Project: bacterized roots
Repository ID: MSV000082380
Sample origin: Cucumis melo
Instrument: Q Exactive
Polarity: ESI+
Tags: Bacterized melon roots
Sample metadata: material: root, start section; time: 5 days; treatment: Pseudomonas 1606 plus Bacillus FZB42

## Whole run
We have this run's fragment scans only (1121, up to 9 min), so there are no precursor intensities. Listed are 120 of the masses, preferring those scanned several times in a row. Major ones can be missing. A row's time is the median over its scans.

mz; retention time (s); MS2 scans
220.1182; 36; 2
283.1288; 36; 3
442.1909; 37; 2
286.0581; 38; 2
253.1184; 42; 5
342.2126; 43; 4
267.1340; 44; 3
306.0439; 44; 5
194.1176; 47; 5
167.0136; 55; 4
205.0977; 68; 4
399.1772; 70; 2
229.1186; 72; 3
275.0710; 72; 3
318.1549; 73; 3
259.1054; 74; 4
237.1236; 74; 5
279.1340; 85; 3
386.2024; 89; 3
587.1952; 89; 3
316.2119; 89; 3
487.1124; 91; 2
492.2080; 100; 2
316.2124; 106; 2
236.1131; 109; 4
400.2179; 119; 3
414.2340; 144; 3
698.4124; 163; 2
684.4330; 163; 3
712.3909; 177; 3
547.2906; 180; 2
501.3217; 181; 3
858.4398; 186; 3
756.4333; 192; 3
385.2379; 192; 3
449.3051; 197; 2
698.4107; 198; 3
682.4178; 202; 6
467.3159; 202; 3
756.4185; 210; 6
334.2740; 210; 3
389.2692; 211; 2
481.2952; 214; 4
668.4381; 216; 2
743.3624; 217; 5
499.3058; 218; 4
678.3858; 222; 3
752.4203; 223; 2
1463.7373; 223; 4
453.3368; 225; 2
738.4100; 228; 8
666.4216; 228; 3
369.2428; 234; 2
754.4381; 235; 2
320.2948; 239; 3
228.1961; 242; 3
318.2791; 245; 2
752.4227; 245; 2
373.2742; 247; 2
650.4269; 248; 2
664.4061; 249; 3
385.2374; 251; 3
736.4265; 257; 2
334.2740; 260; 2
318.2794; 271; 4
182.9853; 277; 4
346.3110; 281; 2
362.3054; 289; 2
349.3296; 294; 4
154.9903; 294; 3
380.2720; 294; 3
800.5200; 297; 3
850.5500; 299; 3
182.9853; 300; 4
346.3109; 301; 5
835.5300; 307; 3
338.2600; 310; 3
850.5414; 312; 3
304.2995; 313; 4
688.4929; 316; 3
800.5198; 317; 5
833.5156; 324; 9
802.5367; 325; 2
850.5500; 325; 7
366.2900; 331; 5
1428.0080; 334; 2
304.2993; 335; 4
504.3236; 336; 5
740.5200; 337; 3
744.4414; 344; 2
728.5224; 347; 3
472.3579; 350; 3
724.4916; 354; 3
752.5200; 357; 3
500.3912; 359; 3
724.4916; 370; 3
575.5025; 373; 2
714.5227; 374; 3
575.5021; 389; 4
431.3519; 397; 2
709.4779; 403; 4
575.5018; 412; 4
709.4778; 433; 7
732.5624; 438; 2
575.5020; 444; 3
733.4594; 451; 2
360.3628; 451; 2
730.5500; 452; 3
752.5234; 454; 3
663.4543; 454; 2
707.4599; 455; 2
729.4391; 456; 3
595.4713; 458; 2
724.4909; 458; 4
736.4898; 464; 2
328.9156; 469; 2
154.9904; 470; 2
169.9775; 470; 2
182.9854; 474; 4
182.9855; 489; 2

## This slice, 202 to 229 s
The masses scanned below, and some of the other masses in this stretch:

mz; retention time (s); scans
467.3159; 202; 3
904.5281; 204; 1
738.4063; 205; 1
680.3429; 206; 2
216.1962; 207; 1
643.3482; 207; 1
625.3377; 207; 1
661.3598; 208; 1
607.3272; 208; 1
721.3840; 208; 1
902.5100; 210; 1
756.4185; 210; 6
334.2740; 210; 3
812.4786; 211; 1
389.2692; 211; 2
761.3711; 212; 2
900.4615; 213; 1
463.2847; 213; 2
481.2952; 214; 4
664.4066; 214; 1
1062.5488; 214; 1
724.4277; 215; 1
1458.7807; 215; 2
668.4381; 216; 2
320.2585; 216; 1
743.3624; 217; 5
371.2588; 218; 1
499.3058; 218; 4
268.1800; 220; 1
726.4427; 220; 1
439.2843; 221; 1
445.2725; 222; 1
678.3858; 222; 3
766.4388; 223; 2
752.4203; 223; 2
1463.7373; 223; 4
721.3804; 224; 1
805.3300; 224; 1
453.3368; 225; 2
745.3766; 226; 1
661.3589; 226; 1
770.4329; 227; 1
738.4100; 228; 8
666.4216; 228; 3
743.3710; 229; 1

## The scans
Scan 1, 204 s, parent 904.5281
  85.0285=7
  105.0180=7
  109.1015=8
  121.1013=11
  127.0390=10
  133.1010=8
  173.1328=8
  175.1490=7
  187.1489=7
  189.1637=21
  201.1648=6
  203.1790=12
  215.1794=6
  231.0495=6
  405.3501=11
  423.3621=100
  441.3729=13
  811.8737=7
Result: Ion formula probably C45H78NO17+.
Peak assignments: 85.0285 = C4H5O2+ | 105.0180 = C3H5O4+ | 109.1015 = C8H13+ | 127.0390 = C6H7O3+ | 133.1010 = C10H13+ | 173.1328 = C13H17+ | 175.1490 = C13H19+ | 187.1489 = C14H19+ | 189.1637 = C14H21+ | 203.1790 = C15H23+ | 215.1794 = C16H23+ | 231.0495 = C9H11O7+ | 405.3501 = C30H45+ | 423.3621 = C30H47O+ | 441.3729 = C30H49O2+

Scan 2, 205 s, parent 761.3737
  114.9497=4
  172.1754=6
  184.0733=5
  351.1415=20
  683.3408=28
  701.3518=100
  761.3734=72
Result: Likely formula C38H58O14 ([M+Na]+, ion C38H58NaO14+).
Peak assignments: 351.1415 = C16H24NaO7+ | 701.3518 = C36H54NaO12+ (C2H4O2 lost) | 761.3734 = C38H58NaO14+ (precursor)
Structure candidates for C38H58O14 [M+Na]+, most likely first: CC(=O)OC(C)(C)C=CC(=O)C(C)(O)C1C(O)CC2(C)C3C(O)C=C4C(CC(OC5OC(CO)C(O)C(O)C5O)C(O)C4(C)C)C3(C)C(=O)CC12C (in silico) (0.10) | not listed (0.90)

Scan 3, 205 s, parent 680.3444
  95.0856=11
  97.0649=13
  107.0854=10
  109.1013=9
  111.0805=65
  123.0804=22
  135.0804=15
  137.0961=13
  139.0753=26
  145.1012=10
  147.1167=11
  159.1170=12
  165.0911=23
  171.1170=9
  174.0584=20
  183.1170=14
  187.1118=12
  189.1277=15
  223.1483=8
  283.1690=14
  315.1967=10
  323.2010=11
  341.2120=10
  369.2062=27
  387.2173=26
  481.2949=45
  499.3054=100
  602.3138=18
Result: Ion formula probably C35H54NO10S+. This ion alone may not settle the call.
Peak assignments: 95.0856 = C7H11+ | 97.0649 = C6H9O+ | 107.0854 = C8H11+ | 109.1013 = C8H13+ | 111.0805 = C7H11O+ | 123.0804 = C8H11O+ | 135.0804 = C9H11O+ | 137.0961 = C9H13O+ | 139.0753 = C8H11O2+ | 145.1012 = C11H13+ | 147.1167 = C11H15+ | 159.1170 = C12H15+ | 165.0911 = C10H13O2+ | 171.1170 = C13H15+ | 174.0584 = C7H12NO2S+ | 183.1170 = C14H15+ | 187.1118 = C13H15O+ | 189.1277 = C13H17O+ | 223.1483 = C17H19+ | 283.1690 = C19H23O2+ | 315.1967 = C20H27O3+ | 323.2010 = C22H27O2+ | 341.2120 = C22H29O3+ | 369.2062 = C23H29O4+ | 387.2173 = C23H31O5+ | 481.2949 = C30H41O5+ | 499.3054 = C30H43O6+ | 602.3138 = C33H48NO7S+ (C2H6O3 lost)

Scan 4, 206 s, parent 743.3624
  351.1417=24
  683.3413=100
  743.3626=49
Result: Likely formula C38H56O13 ([M+Na]+, ion C38H56NaO13+).
Peak assignments: 351.1417 = C16H24NaO7+ | 683.3413 = C36H52NaO11+ (C2H4O2 lost) | 743.3626 = C38H56NaO13+ (precursor)

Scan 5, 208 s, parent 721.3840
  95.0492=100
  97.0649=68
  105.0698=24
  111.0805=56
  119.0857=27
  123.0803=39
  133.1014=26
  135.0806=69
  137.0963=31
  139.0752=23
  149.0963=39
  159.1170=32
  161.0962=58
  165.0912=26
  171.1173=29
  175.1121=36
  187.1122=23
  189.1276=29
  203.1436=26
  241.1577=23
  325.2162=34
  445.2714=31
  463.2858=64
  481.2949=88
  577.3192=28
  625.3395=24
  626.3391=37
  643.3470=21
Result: Likely Cucurbitacin B 2-O-beta-D-glucoside, CC(=O)OC(C)(C)C=CC(=O)C(C)(O)C1C(O)CC2(C)C3CC=C4C(CC(OC5OC(CO)C(O)C(O)C5O)C(=O)C4(C)C)C3(C)C(=O)CC12C or a close isomer (C38H56O13, [M+H]+).
Peak assignments: 95.0492 = C6H7O+ | 97.0649 = C6H9O+ | 105.0698 = C8H9+ | 111.0805 = C7H11O+ | 119.0857 = C9H11+ | 123.0803 = C8H11O+ | 133.1014 = C10H13+ | 135.0806 = C9H11O+ | 137.0963 = C9H13O+ | 139.0752 = C8H11O2+ | 149.0963 = C10H13O+ | 159.1170 = C12H15+ | 161.0962 = C11H13O+ | 165.0912 = C10H13O2+ | 171.1173 = C13H15+ | 175.1121 = C12H15O+ | 187.1122 = C13H15O+ | 189.1276 = C13H17O+ | 203.1436 = C14H19O+ | 325.2162 = C22H29O2+ | 463.2858 = C30H39O4+ | 481.2949 = C30H41O5+ | 625.3395 = C36H49O9+ | 643.3470 = C36H51O10+ (C2H6O3 lost)
Structure candidates for C38H56O13 [M+H]+, most likely first: Cucurbitacin B 2-O-beta-D-glucoside, CC(=O)OC(C)(C)C=CC(=O)C(C)(O)C1C(O)CC2(C)C3CC=C4C(CC(OC5OC(CO)C(O)C(O)C5O)C(=O)C4(C)C)C3(C)C(=O)CC12C (0.35) | not listed (0.65)

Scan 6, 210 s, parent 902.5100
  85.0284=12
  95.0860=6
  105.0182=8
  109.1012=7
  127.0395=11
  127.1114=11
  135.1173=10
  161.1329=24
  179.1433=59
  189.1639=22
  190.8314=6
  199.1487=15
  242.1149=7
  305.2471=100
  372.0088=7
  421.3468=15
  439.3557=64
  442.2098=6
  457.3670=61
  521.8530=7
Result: Ion formula probably C45H76NO17+.
Peak assignments: 85.0284 = C4H5O2+ | 95.0860 = C7H11+ | 105.0182 = C3H5O4+ | 109.1012 = C8H13+ | 127.0395 = C6H7O3+ | 127.1114 = C8H15O+ | 135.1173 = C10H15+ | 161.1329 = C12H17+ | 179.1433 = C12H19O+ | 189.1639 = C14H21+ | 199.1487 = C15H19+ | 305.2471 = C20H33O2+ | 421.3468 = C30H45O+ | 439.3557 = C30H47O2+ | 457.3670 = C30H49O3+

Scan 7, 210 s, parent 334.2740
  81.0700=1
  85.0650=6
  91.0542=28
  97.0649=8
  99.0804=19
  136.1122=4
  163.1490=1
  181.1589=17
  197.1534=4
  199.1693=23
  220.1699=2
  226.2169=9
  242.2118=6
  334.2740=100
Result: Ion formula C21H36NO2+; adduct and structure open.
Peak assignments: 85.0650 = C5H9O+ | 91.0542 = C7H7+ | 97.0649 = C6H9O+ | 99.0804 = C6H11O+ | 136.1122 = C9H14N+ | 181.1589 = C12H21O+ | 197.1534 = C12H21O2+ | 199.1693 = C12H23O2+ | 220.1699 = C14H22NO+ | 226.2169 = C14H28NO+ | 242.2118 = C14H28NO2+ (C7H8 lost) | 334.2740 = C21H36NO2+ (precursor)

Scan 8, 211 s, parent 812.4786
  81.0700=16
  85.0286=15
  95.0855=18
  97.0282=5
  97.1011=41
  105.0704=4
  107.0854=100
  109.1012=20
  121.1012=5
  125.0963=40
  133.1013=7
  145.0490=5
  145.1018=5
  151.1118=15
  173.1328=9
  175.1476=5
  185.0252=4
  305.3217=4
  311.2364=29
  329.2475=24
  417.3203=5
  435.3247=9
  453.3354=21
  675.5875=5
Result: Likely formula C42H66O14 ([M+NH4]+, ion C42H70NO14+).
Peak assignments: 81.0700 = C6H9+ | 85.0286 = C4H5O2+ | 95.0855 = C7H11+ | 97.0282 = C5H5O2+ | 97.1011 = C7H13+ | 107.0854 = C8H11+ | 109.1012 = C8H13+ | 125.0963 = C8H13O+ | 133.1013 = C10H13+ | 145.0490 = C6H9O4+ | 145.1018 = C11H13+ | 151.1118 = C10H15O+ | 173.1328 = C13H17+ | 175.1476 = C13H19+ | 311.2364 = C22H31O+ | 329.2475 = C22H33O2+ | 417.3203 = C23H45O6+ | 435.3247 = C30H43O2+ | 453.3354 = C30H45O3+

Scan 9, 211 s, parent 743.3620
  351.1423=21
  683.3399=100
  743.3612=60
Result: Tentatively Cucurbitacin B 2-O-beta-D-glucoside, CC(=O)OC(C)(C)C=CC(=O)C(C)(O)C1C(O)CC2(C)C3CC=C4C(CC(OC5OC(CO)C(O)C(O)C5O)C(=O)C4(C)C)C3(C)C(=O)CC12C or a related isomer (C38H56O13, [M+Na]+).
Peak assignments: 351.1423 = C16H24NaO7+ | 683.3399 = C36H52NaO11+ (C2H4O2 lost) | 743.3612 = C38H56NaO13+ (precursor)
Structure candidates for C38H56O13 [M+Na]+, most likely first: Cucurbitacin B 2-O-beta-D-glucoside, CC(=O)OC(C)(C)C=CC(=O)C(C)(O)C1C(O)CC2(C)C3CC=C4C(CC(OC5OC(CO)C(O)C(O)C5O)C(=O)C4(C)C)C3(C)C(=O)CC12C (0.43) | CC(=O)OC(C)(C)CCC(=O)C(C)(O)C1C(OC2OC(CO)C(O)C(O)C2O)CC2(C)C3CC=C4C(C=C(O)C(=O)C4(C)C)C3(C)C(=O)CC12C (0.08) | CC(=O)OC(C)(C)C=CC(=O)C(C)(O)C1C(O)CC2(C)C3CC=C4C(CC5OC6OC(CO)C(O)C(O)C6OC5(O)C4(C)C)C3(C)C(=O)CC12C (0.06) | not listed (0.43)

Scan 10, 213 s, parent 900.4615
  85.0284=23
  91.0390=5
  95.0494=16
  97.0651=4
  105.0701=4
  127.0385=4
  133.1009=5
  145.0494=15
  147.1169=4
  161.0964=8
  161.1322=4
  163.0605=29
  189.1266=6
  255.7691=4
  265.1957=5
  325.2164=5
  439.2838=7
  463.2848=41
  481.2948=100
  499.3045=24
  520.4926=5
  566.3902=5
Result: Likely formula C44H66O18 ([M+NH4]+, ion C44H70NO18+). Likely class: Steroids and steroid derivatives.
Peak assignments: 85.0284 = C4H5O2+ | 91.0390 = C3H7O3+ | 95.0494 = C6H7O+ | 97.0651 = C6H9O+ | 105.0701 = C8H9+ | 133.1009 = C10H13+ | 145.0494 = C6H9O4+ | 147.1169 = C11H15+ | 161.0964 = C11H13O+ | 163.0605 = C6H11O5+ | 189.1266 = C13H17O+ | 265.1957 = C20H25+ | 325.2164 = C22H29O2+ | 439.2838 = C28H39O4+ | 463.2848 = C30H39O4+ | 481.2948 = C30H41O5+ | 499.3045 = C30H43O6+ | 566.3902 = C28H56NO10+
Structure candidates for C44H66O18 [M+NH4]+, most likely first: CC(=O)OC(C)(C)C=CC(=O)C(C)(O)C1C(O)CC2(C)C3CC=C4C(CC(OC5OC(CO)C(O)C(O)C5OC5OC(CO)C(O)C(O)C5O)C(=O)C4(C)C)C3(C)C(=O)CC12C (in silico) (0.06) | CC(=O)OC(C)(C)C=CC(=O)C(C)(O)C1C(O)CC2(C)C3CC=C4C(CC(OC5OC(CO)C(OC6OC(CO)C(O)C(O)C6O)C(O)C5O)C(=O)C4(C)C)C3(C)C(=O)CC12C (in silico) (0.04) | not listed (0.90)

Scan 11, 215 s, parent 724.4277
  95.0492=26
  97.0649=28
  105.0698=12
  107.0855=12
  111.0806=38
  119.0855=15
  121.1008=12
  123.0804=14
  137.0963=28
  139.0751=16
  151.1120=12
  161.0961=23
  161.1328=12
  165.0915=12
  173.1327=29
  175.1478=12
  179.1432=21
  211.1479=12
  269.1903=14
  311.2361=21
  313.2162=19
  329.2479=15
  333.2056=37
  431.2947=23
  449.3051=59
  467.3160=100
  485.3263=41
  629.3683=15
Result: Likely formula C38H58O12 ([M+NH4]+, ion C38H62NO12+).
Peak assignments: 95.0492 = C6H7O+ | 97.0649 = C6H9O+ | 105.0698 = C8H9+ | 107.0855 = C8H11+ | 111.0806 = C7H11O+ | 119.0855 = C9H11+ | 123.0804 = C8H11O+ | 137.0963 = C9H13O+ | 139.0751 = C8H11O2+ | 151.1120 = C10H15O+ | 161.0961 = C11H13O+ | 161.1328 = C12H17+ | 165.0915 = C10H13O2+ | 173.1327 = C13H17+ | 175.1478 = C13H19+ | 179.1432 = C12H19O+ | 211.1479 = C16H19+ | 269.1903 = C19H25O+ | 311.2361 = C22H31O+ | 313.2162 = C21H29O2+ | 329.2479 = C22H33O2+ | 333.2056 = C20H29O4+ | 467.3160 = C30H43O4+ | 485.3263 = C30H45O5+ | 629.3683 = C36H53O9+
Structure candidates for C38H58O12 [M+NH4]+, most likely first: CC(=O)OC(C)(C)C=CC(=O)C(C)(O)C1CCC2(C)C3CC=C4C(CC(OC5OC(CO)C(O)C(O)C5O)C(O)C4(C)C)C3(C)C(=O)CC12C (0.07) | CC(=O)OC(C)(C)C=CC(=O)C(C)(O)C1C(O)CC2(C)C3CC=C4C(CC(OC5OC(CO)C(O)C(O)C5O)C(=O)C4(C)C)C3(C)CCC12C (in silico) (0.04) | CC(=O)OC(C)(C)C=CC(=O)C(C)(O)C1C(O)CC2(C)C3CC=C4C(CCC(OC5OC(CO)C(O)C(O)C5O)C4(C)C)C3(C)C(=O)CC12C (in silico) (0.03) | not listed (0.86)

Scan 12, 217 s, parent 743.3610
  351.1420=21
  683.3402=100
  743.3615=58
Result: Tentatively Cucurbitacin B 2-O-beta-D-glucoside, CC(=O)OC(C)(C)C=CC(=O)C(C)(O)C1C(O)CC2(C)C3CC=C4C(CC(OC5OC(CO)C(O)C(O)C5O)C(=O)C4(C)C)C3(C)C(=O)CC12C or a related isomer (C38H56O13, [M+Na]+).
Peak assignments: 351.1420 = C16H24NaO7+ | 683.3402 = C36H52NaO11+ (C2H4O2 lost) | 743.3615 = C38H56NaO13+ (precursor)
Structure candidates for C38H56O13 [M+Na]+, most likely first: Cucurbitacin B 2-O-beta-D-glucoside, CC(=O)OC(C)(C)C=CC(=O)C(C)(O)C1C(O)CC2(C)C3CC=C4C(CC(OC5OC(CO)C(O)C(O)C5O)C(=O)C4(C)C)C3(C)C(=O)CC12C (0.27) | CC(=O)OC(C)(C)C=CC(=O)C(C)(O)C1C(O)CC2(C)C3CC=C4C(CC5OC6OC(CO)C(O)C(O)C6OC5(O)C4(C)C)C3(C)C(=O)CC12C (0.05) | not listed (0.68)

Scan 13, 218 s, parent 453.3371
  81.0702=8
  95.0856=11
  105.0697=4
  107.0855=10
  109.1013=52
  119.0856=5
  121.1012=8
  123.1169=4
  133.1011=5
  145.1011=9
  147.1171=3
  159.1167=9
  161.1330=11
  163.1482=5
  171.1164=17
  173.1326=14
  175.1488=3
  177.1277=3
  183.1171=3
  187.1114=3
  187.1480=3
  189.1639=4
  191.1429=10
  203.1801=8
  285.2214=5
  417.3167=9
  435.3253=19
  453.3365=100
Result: Ion formula C30H45O3+; adduct and structure open.
Peak assignments: 81.0702 = C6H9+ | 95.0856 = C7H11+ | 105.0697 = C8H9+ | 107.0855 = C8H11+ | 109.1013 = C8H13+ | 119.0856 = C9H11+ | 123.1169 = C9H15+ | 133.1011 = C10H13+ | 145.1011 = C11H13+ | 147.1171 = C11H15+ | 159.1167 = C12H15+ | 161.1330 = C12H17+ | 163.1482 = C12H19+ | 171.1164 = C13H15+ | 173.1326 = C13H17+ | 175.1488 = C13H19+ | 177.1277 = C12H17O+ | 183.1171 = C14H15+ | 187.1114 = C13H15O+ | 187.1480 = C14H19+ | 189.1639 = C14H21+ | 191.1429 = C13H19O+ | 203.1801 = C15H23+ | 285.2214 = C20H29O+ | 417.3167 = C30H41O+ (2 H2O lost) | 435.3253 = C30H43O2+ (H2O lost) | 453.3365 = C30H45O3+ (precursor)

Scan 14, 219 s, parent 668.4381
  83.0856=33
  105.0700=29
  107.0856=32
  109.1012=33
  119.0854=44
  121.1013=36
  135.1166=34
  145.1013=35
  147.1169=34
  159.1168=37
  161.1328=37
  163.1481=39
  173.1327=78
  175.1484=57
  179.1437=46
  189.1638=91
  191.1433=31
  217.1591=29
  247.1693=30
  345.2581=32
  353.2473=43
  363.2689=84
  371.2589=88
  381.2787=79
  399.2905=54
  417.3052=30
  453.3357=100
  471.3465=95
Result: Likely formula C36H58O10 ([M+NH4]+, ion C36H62NO10+).
Peak assignments: 83.0856 = C6H11+ | 105.0700 = C8H9+ | 107.0856 = C8H11+ | 109.1012 = C8H13+ | 119.0854 = C9H11+ | 135.1166 = C10H15+ | 145.1013 = C11H13+ | 147.1169 = C11H15+ | 159.1168 = C12H15+ | 161.1328 = C12H17+ | 163.1481 = C12H19+ | 173.1327 = C13H17+ | 175.1484 = C13H19+ | 179.1437 = C12H19O+ | 189.1638 = C14H21+ | 191.1433 = C13H19O+ | 217.1591 = C15H21O+ | 247.1693 = C16H23O2+ | 345.2581 = C26H33+ | 353.2473 = C24H33O2+ | 363.2689 = C26H35O+ | 371.2589 = C24H35O3+ | 399.2905 = C26H39O3+ | 471.3465 = C30H47O4+

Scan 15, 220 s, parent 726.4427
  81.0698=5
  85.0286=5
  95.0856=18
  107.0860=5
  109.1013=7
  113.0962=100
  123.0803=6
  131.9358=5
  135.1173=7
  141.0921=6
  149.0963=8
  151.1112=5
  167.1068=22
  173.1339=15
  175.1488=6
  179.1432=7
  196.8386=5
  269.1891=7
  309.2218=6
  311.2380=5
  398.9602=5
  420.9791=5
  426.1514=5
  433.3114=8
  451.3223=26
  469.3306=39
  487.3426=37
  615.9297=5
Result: Likely formula C38H60O12 ([M+NH4]+, ion C38H64NO12+).
Peak assignments: 81.0698 = C6H9+ | 85.0286 = C4H5O2+ | 95.0856 = C7H11+ | 107.0860 = C8H11+ | 109.1013 = C8H13+ | 113.0962 = C7H13O+ | 123.0803 = C8H11O+ | 135.1173 = C10H15+ | 149.0963 = C10H13O+ | 151.1112 = C10H15O+ | 167.1068 = C10H15O2+ | 175.1488 = C13H19+ | 179.1432 = C12H19O+ | 269.1891 = C19H25O+ | 309.2218 = C22H29O+ | 311.2380 = C22H31O+ | 469.3306 = C30H45O4+ | 487.3426 = C30H47O5+
Structure candidates for C38H60O12 [M+NH4]+, most likely first: CC(=O)OC(C)(C)CCC(=O)C(C)(O)C1C(O)CC2(C)C3CC=C4C(CC(OC5OC(CO)C(O)C(O)C5O)C(=O)C4(C)C)C3(C)CCC12C (in silico) (0.13) | CC(=O)OC(C)(C)CCC(=O)C(C)(O)C1C(O)CC2(C)C3CC=C4C(CCC(OC5OC(CO)C(O)C(O)C5O)C4(C)C)C3(C)C(=O)CC12C (in silico) (0.06) | not listed (0.81)

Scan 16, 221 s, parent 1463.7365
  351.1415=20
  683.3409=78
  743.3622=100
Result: Ion formula probably C76H112NaO26+. Much of the strong signal is not assigned to this ion.

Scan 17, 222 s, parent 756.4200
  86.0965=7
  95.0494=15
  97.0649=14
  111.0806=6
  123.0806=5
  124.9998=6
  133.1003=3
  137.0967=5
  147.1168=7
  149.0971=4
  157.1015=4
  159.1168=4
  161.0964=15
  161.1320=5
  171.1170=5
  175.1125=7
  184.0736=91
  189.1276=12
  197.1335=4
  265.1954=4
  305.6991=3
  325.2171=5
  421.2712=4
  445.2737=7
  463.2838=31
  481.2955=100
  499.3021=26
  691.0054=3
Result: This mass peaks at the same time as that of scan 2, and the two masses fit one molecule, C38H58O14, as [M+Na]+ there and [M+NH4]+ here. Going by this scan only: Small ions: 147.1168 C11H15+, 123.0806 C8H11O+, 111.0806 C7H11O+, 97.0649 C6H9O+, 95.0494 C6H7O+, 86.0965 C5H12N+. No formula scored well. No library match.

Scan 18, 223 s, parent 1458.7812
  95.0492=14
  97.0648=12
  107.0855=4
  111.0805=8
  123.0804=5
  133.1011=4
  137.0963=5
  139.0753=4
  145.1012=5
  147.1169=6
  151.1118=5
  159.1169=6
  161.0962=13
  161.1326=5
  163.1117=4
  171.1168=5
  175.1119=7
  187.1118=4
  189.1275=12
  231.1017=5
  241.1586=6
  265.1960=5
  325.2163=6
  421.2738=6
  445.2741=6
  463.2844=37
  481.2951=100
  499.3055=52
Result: Tentatively Cucurbitacin B 2-O-beta-D-glucoside, CC(=O)OC(C)(C)C=CC(=O)C(C)(O)C1C(O)CC2(C)C3CC=C4C(CC(OC5OC(CO)C(O)C(O)C5O)C(=O)C4(C)C)C3(C)C(=O)CC12C or a related isomer (C38H56O13, [2M+NH4]+). This ion alone may not settle the call.
Peak assignments: 95.0492 = C6H7O+ | 97.0648 = C6H9O+ | 107.0855 = C8H11+ | 111.0805 = C7H11O+ | 123.0804 = C8H11O+ | 133.1011 = C10H13+ | 137.0963 = C9H13O+ | 139.0753 = C8H11O2+ | 145.1012 = C11H13+ | 147.1169 = C11H15+ | 151.1118 = C10H15O+ | 159.1169 = C12H15+ | 161.0962 = C11H13O+ | 161.1326 = C12H17+ | 163.1117 = C11H15O+ | 171.1168 = C13H15+ | 175.1119 = C12H15O+ | 187.1118 = C13H15O+ | 189.1275 = C13H17O+ | 231.1017 = C14H15O3+ | 241.1586 = C17H21O+ | 265.1960 = C20H25+ | 325.2163 = C22H29O2+ | 421.2738 = C28H37O3+ | 445.2741 = C30H37O3+ | 463.2844 = C30H39O4+ | 481.2951 = C30H41O5+ | 499.3055 = C30H43O6+

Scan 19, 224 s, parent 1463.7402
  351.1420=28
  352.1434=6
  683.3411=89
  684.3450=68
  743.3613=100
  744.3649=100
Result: Ion formula probably C76H112NaO26+. Much of the strong signal is not assigned to this ion.

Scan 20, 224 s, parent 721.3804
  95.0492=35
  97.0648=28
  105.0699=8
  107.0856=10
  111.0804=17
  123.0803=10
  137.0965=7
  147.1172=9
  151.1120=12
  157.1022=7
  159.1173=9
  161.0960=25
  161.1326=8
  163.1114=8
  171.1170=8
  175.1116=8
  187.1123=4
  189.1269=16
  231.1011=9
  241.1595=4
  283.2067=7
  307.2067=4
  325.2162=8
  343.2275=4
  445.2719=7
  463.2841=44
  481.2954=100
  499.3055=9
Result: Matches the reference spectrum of Cucurbitacin B 2-O-beta-D-glucoside. Formula C38H56O13, ion [M+H]+, structure CC(=O)OC(C)(C)C=CC(=O)C(C)(O)C1C(O)CC2(C)C3CC=C4C(CC(OC5OC(CO)C(O)C(O)C5O)C(=O)C4(C)C)C3(C)C(=O)CC12C. Stereochemistry is not determined.
Peak assignments: 95.0492 = C6H7O+ | 97.0648 = C6H9O+ | 105.0699 = C8H9+ | 107.0856 = C8H11+ | 111.0804 = C7H11O+ | 123.0803 = C8H11O+ | 137.0965 = C9H13O+ | 147.1172 = C11H15+ | 151.1120 = C10H15O+ | 159.1173 = C12H15+ | 161.0960 = C11H13O+ | 161.1326 = C12H17+ | 163.1114 = C11H15O+ | 171.1170 = C13H15+ | 175.1116 = C12H15O+ | 187.1123 = C13H15O+ | 189.1269 = C13H17O+ | 231.1011 = C14H15O3+ | 283.2067 = C20H27O+ | 307.2067 = C22H27O+ | 325.2162 = C22H29O2+ | 343.2275 = C22H31O3+ | 463.2841 = C30H39O4+ | 481.2954 = C30H41O5+ | 499.3055 = C30H43O6+

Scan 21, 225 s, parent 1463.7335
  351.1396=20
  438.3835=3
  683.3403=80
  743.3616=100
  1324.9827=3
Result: Comes out with scan 20, and together they fit one molecule, C38H56O13, as [M+H]+ there and [2M+Na]+ here. That would make the ion C76H112NaO26+.

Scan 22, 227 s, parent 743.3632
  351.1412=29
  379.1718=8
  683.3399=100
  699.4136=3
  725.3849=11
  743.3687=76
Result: Precursor loses C2H4O2 to 683.3399. Formula candidates: C38H56NaO13+, score 0.21. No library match.

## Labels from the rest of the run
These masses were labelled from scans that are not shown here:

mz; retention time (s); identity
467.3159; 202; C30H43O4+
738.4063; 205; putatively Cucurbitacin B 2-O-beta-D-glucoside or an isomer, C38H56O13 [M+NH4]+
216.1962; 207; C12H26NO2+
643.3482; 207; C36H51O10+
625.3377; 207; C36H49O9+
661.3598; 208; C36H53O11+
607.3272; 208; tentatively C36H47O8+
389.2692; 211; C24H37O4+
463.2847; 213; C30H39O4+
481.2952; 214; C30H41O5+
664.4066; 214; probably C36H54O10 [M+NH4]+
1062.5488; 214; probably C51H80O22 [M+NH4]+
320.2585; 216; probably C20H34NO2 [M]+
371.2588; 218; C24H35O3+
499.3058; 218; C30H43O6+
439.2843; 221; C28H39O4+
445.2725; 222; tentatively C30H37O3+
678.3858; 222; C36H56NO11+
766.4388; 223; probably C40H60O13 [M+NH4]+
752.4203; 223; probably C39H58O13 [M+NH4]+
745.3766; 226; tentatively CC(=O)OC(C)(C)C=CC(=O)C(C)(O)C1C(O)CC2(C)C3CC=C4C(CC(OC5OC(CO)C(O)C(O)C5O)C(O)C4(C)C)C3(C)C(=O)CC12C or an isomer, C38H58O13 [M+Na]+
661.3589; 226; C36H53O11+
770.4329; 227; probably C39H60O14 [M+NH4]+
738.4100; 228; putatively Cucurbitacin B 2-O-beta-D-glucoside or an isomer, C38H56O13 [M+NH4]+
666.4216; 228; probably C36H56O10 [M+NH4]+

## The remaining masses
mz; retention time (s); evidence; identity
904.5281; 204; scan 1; tentatively C45H78NO17+
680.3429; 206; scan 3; tentatively C35H54NO10S+
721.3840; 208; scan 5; likely Cucurbitacin B 2-O-beta-D-glucoside or an isomer, C38H56O13 [M+H]+
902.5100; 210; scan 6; tentatively C45H76NO17+
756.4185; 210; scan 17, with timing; probably [M+NH4]+ of the molecule that gives 761.3711 (C38H58O14)
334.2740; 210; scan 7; C21H36NO2+
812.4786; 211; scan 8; probably C42H66O14 [M+NH4]+
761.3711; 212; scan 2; probably C38H58O14 [M+Na]+
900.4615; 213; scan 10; probably C44H66O18 [M+NH4]+
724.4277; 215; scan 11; probably C38H58O12 [M+NH4]+
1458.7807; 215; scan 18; tentatively Cucurbitacin B 2-O-beta-D-glucoside or an isomer, C38H56O13 [2M+NH4]+
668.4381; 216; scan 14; probably C36H58O10 [M+NH4]+
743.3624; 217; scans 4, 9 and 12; tentatively Cucurbitacin B 2-O-beta-D-glucoside or an isomer, C38H56O13 [M+Na]+
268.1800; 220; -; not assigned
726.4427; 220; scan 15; probably C38H60O12 [M+NH4]+
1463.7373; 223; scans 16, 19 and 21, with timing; probably [2M+Na]+ of the molecule that gives 721.3804 (putatively Cucurbitacin B 2-O-beta-D-glucoside or an isomer)
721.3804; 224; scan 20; putatively Cucurbitacin B 2-O-beta-D-glucoside or an isomer, C38H56O13 [M+H]+
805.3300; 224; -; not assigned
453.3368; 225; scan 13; C30H45O3+
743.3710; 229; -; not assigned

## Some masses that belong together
- At 212 s, 2 masses probably come from one molecule, C38H58O14: 761.3711 [M+Na]+ and 756.4185 [M+NH4]+.
- At 224 s, 2 masses probably come from one molecule, putatively Cucurbitacin B 2-O-beta-D-glucoside or an isomer (C38H56O13): 721.3804 [M+H]+ and 1463.7373 [2M+Na]+.